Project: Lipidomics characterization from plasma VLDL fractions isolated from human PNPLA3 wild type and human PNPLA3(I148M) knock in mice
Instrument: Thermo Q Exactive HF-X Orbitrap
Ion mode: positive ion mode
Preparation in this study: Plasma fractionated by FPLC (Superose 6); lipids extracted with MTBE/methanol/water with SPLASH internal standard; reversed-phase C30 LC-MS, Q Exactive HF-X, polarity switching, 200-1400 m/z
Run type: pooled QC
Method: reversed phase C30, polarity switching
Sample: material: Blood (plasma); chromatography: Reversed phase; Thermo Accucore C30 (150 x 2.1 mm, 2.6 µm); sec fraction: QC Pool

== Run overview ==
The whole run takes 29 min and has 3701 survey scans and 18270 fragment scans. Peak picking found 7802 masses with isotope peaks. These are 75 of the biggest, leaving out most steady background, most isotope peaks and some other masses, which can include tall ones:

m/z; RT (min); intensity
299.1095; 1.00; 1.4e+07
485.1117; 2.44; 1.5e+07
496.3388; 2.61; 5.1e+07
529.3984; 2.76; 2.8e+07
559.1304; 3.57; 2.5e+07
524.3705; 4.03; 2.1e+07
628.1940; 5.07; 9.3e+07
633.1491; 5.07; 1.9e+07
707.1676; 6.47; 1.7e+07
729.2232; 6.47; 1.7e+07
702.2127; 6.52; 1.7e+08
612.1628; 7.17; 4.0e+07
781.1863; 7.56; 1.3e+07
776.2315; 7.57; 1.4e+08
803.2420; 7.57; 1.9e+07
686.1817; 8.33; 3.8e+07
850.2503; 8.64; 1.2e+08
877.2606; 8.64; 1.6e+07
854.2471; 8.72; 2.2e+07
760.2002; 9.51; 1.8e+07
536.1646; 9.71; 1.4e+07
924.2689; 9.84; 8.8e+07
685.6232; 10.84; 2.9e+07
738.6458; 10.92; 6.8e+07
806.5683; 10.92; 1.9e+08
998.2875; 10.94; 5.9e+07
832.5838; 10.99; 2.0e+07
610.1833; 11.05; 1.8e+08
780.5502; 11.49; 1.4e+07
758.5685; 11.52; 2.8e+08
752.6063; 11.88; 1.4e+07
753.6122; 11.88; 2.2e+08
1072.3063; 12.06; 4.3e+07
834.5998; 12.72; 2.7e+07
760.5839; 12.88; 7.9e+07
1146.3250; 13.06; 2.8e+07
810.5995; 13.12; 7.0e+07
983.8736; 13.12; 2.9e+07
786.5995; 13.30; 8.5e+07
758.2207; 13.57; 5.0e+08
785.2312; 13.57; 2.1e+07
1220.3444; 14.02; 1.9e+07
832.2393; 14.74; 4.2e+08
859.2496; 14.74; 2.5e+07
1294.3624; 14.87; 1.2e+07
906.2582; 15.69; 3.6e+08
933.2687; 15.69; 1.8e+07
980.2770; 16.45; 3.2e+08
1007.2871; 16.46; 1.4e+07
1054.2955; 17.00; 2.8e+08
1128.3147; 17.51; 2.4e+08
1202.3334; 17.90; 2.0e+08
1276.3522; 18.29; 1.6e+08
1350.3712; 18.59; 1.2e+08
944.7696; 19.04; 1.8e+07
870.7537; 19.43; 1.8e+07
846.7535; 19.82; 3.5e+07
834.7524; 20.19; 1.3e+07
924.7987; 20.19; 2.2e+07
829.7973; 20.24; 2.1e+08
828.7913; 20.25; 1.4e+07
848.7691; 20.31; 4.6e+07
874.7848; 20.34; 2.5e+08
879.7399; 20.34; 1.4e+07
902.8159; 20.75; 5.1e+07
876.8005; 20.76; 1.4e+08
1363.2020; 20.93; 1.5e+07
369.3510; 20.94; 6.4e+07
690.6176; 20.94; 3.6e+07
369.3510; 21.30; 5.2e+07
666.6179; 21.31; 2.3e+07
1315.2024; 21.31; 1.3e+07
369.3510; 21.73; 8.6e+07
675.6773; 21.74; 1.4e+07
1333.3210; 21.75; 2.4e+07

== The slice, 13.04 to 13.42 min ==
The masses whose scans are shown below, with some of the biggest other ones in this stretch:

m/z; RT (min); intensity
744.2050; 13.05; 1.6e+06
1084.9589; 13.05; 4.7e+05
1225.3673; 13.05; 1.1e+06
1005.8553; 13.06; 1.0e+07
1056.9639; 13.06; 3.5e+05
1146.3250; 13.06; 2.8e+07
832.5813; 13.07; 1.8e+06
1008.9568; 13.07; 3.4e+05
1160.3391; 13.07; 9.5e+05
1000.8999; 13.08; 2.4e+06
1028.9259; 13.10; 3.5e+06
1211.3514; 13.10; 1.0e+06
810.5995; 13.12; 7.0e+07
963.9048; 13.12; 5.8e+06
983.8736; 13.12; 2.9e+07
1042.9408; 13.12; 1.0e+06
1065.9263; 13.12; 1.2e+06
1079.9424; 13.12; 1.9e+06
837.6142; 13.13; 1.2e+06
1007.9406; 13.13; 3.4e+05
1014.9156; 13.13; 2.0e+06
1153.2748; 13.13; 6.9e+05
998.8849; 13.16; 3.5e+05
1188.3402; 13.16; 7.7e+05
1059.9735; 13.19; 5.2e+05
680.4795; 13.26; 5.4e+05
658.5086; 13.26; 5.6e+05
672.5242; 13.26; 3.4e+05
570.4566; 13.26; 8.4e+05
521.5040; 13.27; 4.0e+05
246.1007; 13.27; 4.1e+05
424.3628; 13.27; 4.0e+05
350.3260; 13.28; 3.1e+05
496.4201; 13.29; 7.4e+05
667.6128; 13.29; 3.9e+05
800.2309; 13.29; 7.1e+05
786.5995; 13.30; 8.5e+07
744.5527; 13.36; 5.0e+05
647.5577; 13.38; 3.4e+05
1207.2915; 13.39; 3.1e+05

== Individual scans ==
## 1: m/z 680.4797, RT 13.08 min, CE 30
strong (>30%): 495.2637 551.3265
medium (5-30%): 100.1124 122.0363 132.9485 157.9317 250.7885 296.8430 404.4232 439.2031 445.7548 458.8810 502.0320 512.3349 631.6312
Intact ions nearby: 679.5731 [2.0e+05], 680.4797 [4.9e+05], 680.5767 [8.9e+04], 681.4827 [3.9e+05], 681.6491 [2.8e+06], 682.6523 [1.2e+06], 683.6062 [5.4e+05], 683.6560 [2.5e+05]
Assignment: Tentative composition C42H67NO4P+. This ion alone may not settle the call.

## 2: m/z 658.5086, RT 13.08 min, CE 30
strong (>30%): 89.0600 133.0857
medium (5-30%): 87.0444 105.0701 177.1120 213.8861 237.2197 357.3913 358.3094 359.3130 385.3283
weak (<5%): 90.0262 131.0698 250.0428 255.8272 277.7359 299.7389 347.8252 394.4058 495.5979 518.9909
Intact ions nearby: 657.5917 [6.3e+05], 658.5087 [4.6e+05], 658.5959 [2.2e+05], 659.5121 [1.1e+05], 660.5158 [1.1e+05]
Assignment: Ion C33H72NO11+, likely [M+NH4]+ of C33H68O11; structure open. Confidence 0.74. Likely class: Organooxygen compounds.
Candidates for C33H68O11 [M+NH4]+, with the chance of each: C13-Alcohol-10-ethoxylate, CCCCCCCCCCCCCOCCOCCOCCOCCOCCOCCOCCOCCOCCOCCO: 11%; CCCCCCCCCCCC(C)OCCOCCOCCOCCOCCOCCOCCOCCOCCOCCO: 11%; CC(C)CCCCCCCCCCOCCOCCOCCOCCOCCOCCOCCOCCOCCOCCO: 5%; none of these: 73%
Fragment ions: 87.0444: C4H7O2+; 89.0600: C4H9O2+; 105.0701: C8H9+; 131.0698: C6H11O3+; 133.0857: C6H13O3+; 177.1120: C8H17O4+

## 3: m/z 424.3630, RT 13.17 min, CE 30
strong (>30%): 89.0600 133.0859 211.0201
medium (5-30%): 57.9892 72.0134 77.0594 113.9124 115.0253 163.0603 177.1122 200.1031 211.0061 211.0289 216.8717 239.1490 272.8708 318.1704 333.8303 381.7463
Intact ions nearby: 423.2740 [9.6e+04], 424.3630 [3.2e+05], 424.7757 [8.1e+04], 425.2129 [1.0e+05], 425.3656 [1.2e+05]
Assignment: Tentatively Laureth-5, CCCCCCCCCCCCOCCOCCOCCOCCOCCO or a related isomer (C22H46O6, [M+NH4]+).

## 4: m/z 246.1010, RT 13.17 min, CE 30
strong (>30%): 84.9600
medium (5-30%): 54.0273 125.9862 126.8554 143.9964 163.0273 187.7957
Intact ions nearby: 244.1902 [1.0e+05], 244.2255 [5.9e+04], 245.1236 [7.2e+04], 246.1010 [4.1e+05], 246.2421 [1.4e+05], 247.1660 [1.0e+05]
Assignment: Likely calcium adduct ion: CaC9H20NO4+. Confidence 0.51.

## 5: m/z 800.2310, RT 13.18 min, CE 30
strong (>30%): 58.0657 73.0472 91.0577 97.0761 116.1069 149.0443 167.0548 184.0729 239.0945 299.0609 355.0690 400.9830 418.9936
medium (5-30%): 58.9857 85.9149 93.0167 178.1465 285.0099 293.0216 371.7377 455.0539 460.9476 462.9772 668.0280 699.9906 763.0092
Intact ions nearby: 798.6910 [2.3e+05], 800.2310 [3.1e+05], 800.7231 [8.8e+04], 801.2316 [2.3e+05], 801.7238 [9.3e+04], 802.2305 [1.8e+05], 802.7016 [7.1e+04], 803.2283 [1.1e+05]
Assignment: Small ions: 116.1069 C6H14NO+, 97.0761 C5H9N2+, 58.0657 C3H8N+. No confident formula. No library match.

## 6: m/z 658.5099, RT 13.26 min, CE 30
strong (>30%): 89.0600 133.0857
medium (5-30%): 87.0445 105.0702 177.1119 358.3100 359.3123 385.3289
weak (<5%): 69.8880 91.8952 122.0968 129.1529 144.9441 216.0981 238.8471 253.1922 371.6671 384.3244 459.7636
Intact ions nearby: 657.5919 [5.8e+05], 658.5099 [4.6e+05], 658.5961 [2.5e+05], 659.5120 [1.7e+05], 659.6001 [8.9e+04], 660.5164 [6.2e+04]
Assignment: Ion C33H72NO11+, likely [M+NH4]+ of C33H68O11; structure open. Confidence 0.74. Likely class: Organooxygen compounds.
Candidates for C33H68O11 [M+NH4]+, with the chance of each: C13-Alcohol-10-ethoxylate, CCCCCCCCCCCCCOCCOCCOCCOCCOCCOCCOCCOCCOCCOCCO: 11%; CCCCCCCCCCCC(C)OCCOCCOCCOCCOCCOCCOCCOCCOCCOCCO: 11%; CC(C)CCCCCCCCCCOCCOCCOCCOCCOCCOCCOCCOCCOCCOCCO: 5%; none of these: 73%
Fragment ions: 87.0445: C4H7O2+; 89.0600: C4H9O2+; 105.0702: C8H9+; 133.0857: C6H13O3+; 177.1119: C8H17O4+; 358.3100: C24H40NO+

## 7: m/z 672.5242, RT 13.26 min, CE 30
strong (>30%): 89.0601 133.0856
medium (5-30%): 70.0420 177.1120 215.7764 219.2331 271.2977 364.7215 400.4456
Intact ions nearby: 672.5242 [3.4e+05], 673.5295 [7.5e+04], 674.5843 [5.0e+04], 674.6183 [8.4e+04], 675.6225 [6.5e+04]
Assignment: Ion C34H74NO11+, likely [M+NH4]+ of C34H70O11; structure open. Confidence 0.88. Likely class: Organooxygen compounds.
Candidates for C34H70O11 [M+NH4]+, with the chance of each: CCCCCCCCCCCCCCOCCOCCOCCOCCOCCOCCOCCOCCOCCOCCO: 28%; CCCCCCCCCCCCC(C)OCCOCCOCCOCCOCCOCCOCCOCCOCCOCCO (in silico): 5%; none of these: 67%
Fragment ions: 89.0601: C4H9O2+; 133.0856: C6H13O3+; 177.1120: C8H17O4+

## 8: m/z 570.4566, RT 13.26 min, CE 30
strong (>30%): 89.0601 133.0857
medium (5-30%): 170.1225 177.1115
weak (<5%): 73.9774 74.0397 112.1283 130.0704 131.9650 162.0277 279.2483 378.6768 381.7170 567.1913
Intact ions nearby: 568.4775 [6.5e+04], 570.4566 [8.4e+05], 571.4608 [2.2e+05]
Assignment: Tentative composition C29H64NO9+. The call may need more than this one scan. Confidence 0.74.
Fragment ions: 89.0601: C4H9O2+; 133.0857: C6H13O3+; 177.1115: C8H17O4+

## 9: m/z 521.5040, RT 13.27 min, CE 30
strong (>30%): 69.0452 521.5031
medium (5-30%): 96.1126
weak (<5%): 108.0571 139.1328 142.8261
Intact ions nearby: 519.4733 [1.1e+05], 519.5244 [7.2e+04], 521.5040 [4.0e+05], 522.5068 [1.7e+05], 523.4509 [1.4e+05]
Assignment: Small ions: 69.0452 C3H5N2+. Formula candidates: C33H65N2O2+, score 0.51. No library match.

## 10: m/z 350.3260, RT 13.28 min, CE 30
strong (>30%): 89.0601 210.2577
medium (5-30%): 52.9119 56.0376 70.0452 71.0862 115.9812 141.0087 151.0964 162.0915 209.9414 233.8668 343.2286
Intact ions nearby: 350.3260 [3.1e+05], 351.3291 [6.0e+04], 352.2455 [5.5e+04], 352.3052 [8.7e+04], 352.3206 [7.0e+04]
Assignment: Tentative composition C19H44NO4+. The call may need more than this one scan. Some main peaks are unassigned, so the spectrum may be mixed.

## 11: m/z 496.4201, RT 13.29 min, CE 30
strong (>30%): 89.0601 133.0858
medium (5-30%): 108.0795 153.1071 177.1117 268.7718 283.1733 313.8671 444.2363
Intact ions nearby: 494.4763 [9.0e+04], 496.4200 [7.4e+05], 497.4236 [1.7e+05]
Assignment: Ion C26H58NO7+, likely [M+NH4]+ of C26H54O7; structure open. Confidence 0.89.

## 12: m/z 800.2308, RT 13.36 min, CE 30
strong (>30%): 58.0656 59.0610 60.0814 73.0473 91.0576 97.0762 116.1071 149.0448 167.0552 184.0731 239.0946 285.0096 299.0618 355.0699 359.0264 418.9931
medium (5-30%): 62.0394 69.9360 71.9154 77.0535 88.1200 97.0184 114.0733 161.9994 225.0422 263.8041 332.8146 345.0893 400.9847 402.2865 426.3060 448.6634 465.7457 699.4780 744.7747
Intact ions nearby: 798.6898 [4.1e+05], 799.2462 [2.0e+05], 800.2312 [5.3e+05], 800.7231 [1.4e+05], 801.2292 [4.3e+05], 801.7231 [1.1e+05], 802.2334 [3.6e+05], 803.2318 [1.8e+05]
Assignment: Small ions: 149.0448 C5H9O5+, 116.1071 C6H14NO+, 97.0762 C5H9N2+, 58.0656 C3H8N+. No confident formula. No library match.

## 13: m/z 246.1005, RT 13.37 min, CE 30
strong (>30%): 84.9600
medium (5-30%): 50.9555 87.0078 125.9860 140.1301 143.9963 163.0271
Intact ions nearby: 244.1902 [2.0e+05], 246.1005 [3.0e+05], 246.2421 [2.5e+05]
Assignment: Likely calcium adduct ion: CaC9H20NO4+. Confidence 0.51.

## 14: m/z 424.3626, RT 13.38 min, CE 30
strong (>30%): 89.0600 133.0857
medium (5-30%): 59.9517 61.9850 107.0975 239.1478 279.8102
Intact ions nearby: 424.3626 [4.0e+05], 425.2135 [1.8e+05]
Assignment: [M+NH4]+ of C22H46O6; probably Laureth-5, CCCCCCCCCCCCOCCOCCOCCOCCOCCO or a near isomer. Confidence 0.88. Likely class: Organooxygen compounds.
Candidates for C22H46O6 [M+NH4]+, with the chance of each: Laureth-5, CCCCCCCCCCCCOCCOCCOCCOCCOCCO: 34%; CCCCCCCCCCC(C)OCCOCCOCCOCCOCCO: 6%; none of these: 60%

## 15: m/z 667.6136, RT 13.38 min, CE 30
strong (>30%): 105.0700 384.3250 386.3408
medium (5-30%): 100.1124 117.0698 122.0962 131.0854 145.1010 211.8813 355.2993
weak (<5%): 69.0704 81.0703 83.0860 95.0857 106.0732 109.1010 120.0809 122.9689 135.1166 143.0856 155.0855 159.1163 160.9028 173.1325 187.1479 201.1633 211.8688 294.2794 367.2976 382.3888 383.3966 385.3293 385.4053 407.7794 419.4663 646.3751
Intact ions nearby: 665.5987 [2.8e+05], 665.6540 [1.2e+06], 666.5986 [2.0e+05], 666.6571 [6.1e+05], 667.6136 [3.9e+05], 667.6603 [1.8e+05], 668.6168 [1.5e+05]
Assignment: Small ions: 145.1010 C11H13+, 131.0854 C10H11+, 122.0962 C8H12N+, 117.0698 C9H9+, 105.0700 C8H9+, 100.1124 C6H14N+. No confident formula. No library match.

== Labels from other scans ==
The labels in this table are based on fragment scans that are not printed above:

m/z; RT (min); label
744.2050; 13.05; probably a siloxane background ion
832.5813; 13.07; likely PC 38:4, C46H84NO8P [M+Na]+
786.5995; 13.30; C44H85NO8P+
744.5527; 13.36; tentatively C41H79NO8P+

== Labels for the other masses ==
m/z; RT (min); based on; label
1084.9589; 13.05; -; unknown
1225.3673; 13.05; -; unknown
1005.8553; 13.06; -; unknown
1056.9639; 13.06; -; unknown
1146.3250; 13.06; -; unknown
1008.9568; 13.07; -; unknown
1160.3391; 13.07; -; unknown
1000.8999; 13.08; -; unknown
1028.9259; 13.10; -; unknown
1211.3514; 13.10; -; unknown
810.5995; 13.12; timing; probably [M+H]+ of the molecule that gives 832.5813 (likely PC 38:4)
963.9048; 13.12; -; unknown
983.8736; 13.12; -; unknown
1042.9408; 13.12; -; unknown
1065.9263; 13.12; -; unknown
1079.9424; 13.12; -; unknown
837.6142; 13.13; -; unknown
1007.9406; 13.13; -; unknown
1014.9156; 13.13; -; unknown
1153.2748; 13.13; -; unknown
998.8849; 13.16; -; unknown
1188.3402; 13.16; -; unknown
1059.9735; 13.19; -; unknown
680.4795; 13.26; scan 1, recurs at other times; tentatively C42H67NO4P+ (perhaps background, or a peak's tail)
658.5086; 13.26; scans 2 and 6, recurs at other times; probably C33H68O11 [M+NH4]+ (perhaps background, or a peak's tail)
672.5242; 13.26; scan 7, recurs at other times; probably C34H70O11 [M+NH4]+ (perhaps background, or a peak's tail)
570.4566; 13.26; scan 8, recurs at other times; tentatively C29H64NO9+ (perhaps background, or a peak's tail)
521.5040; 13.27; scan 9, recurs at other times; unknown (perhaps background, or a peak's tail)
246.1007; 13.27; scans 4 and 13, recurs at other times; probably a calcium adduct ion (perhaps background, or a peak's tail)
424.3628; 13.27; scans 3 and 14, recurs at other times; likely Laureth-5 or an isomer, C22H46O6 [M+NH4]+, usually a lab contaminant (perhaps background, or a peak's tail)
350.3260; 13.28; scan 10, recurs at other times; tentatively C19H44NO4+ (the spectrum may be mixed) (perhaps background, or a peak's tail)
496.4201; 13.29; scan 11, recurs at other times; probably C26H54O7 [M+NH4]+ (perhaps background, or a peak's tail)
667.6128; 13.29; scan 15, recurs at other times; unknown (perhaps background, or a peak's tail)
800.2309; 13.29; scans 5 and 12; unknown
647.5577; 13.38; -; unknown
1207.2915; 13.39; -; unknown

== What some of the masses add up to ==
- At 13.07 min, 2 masses probably come from one molecule, likely PC 38:4 (C46H84NO8P): 832.5813 [M+Na]+ and 810.5995 [M+H]+.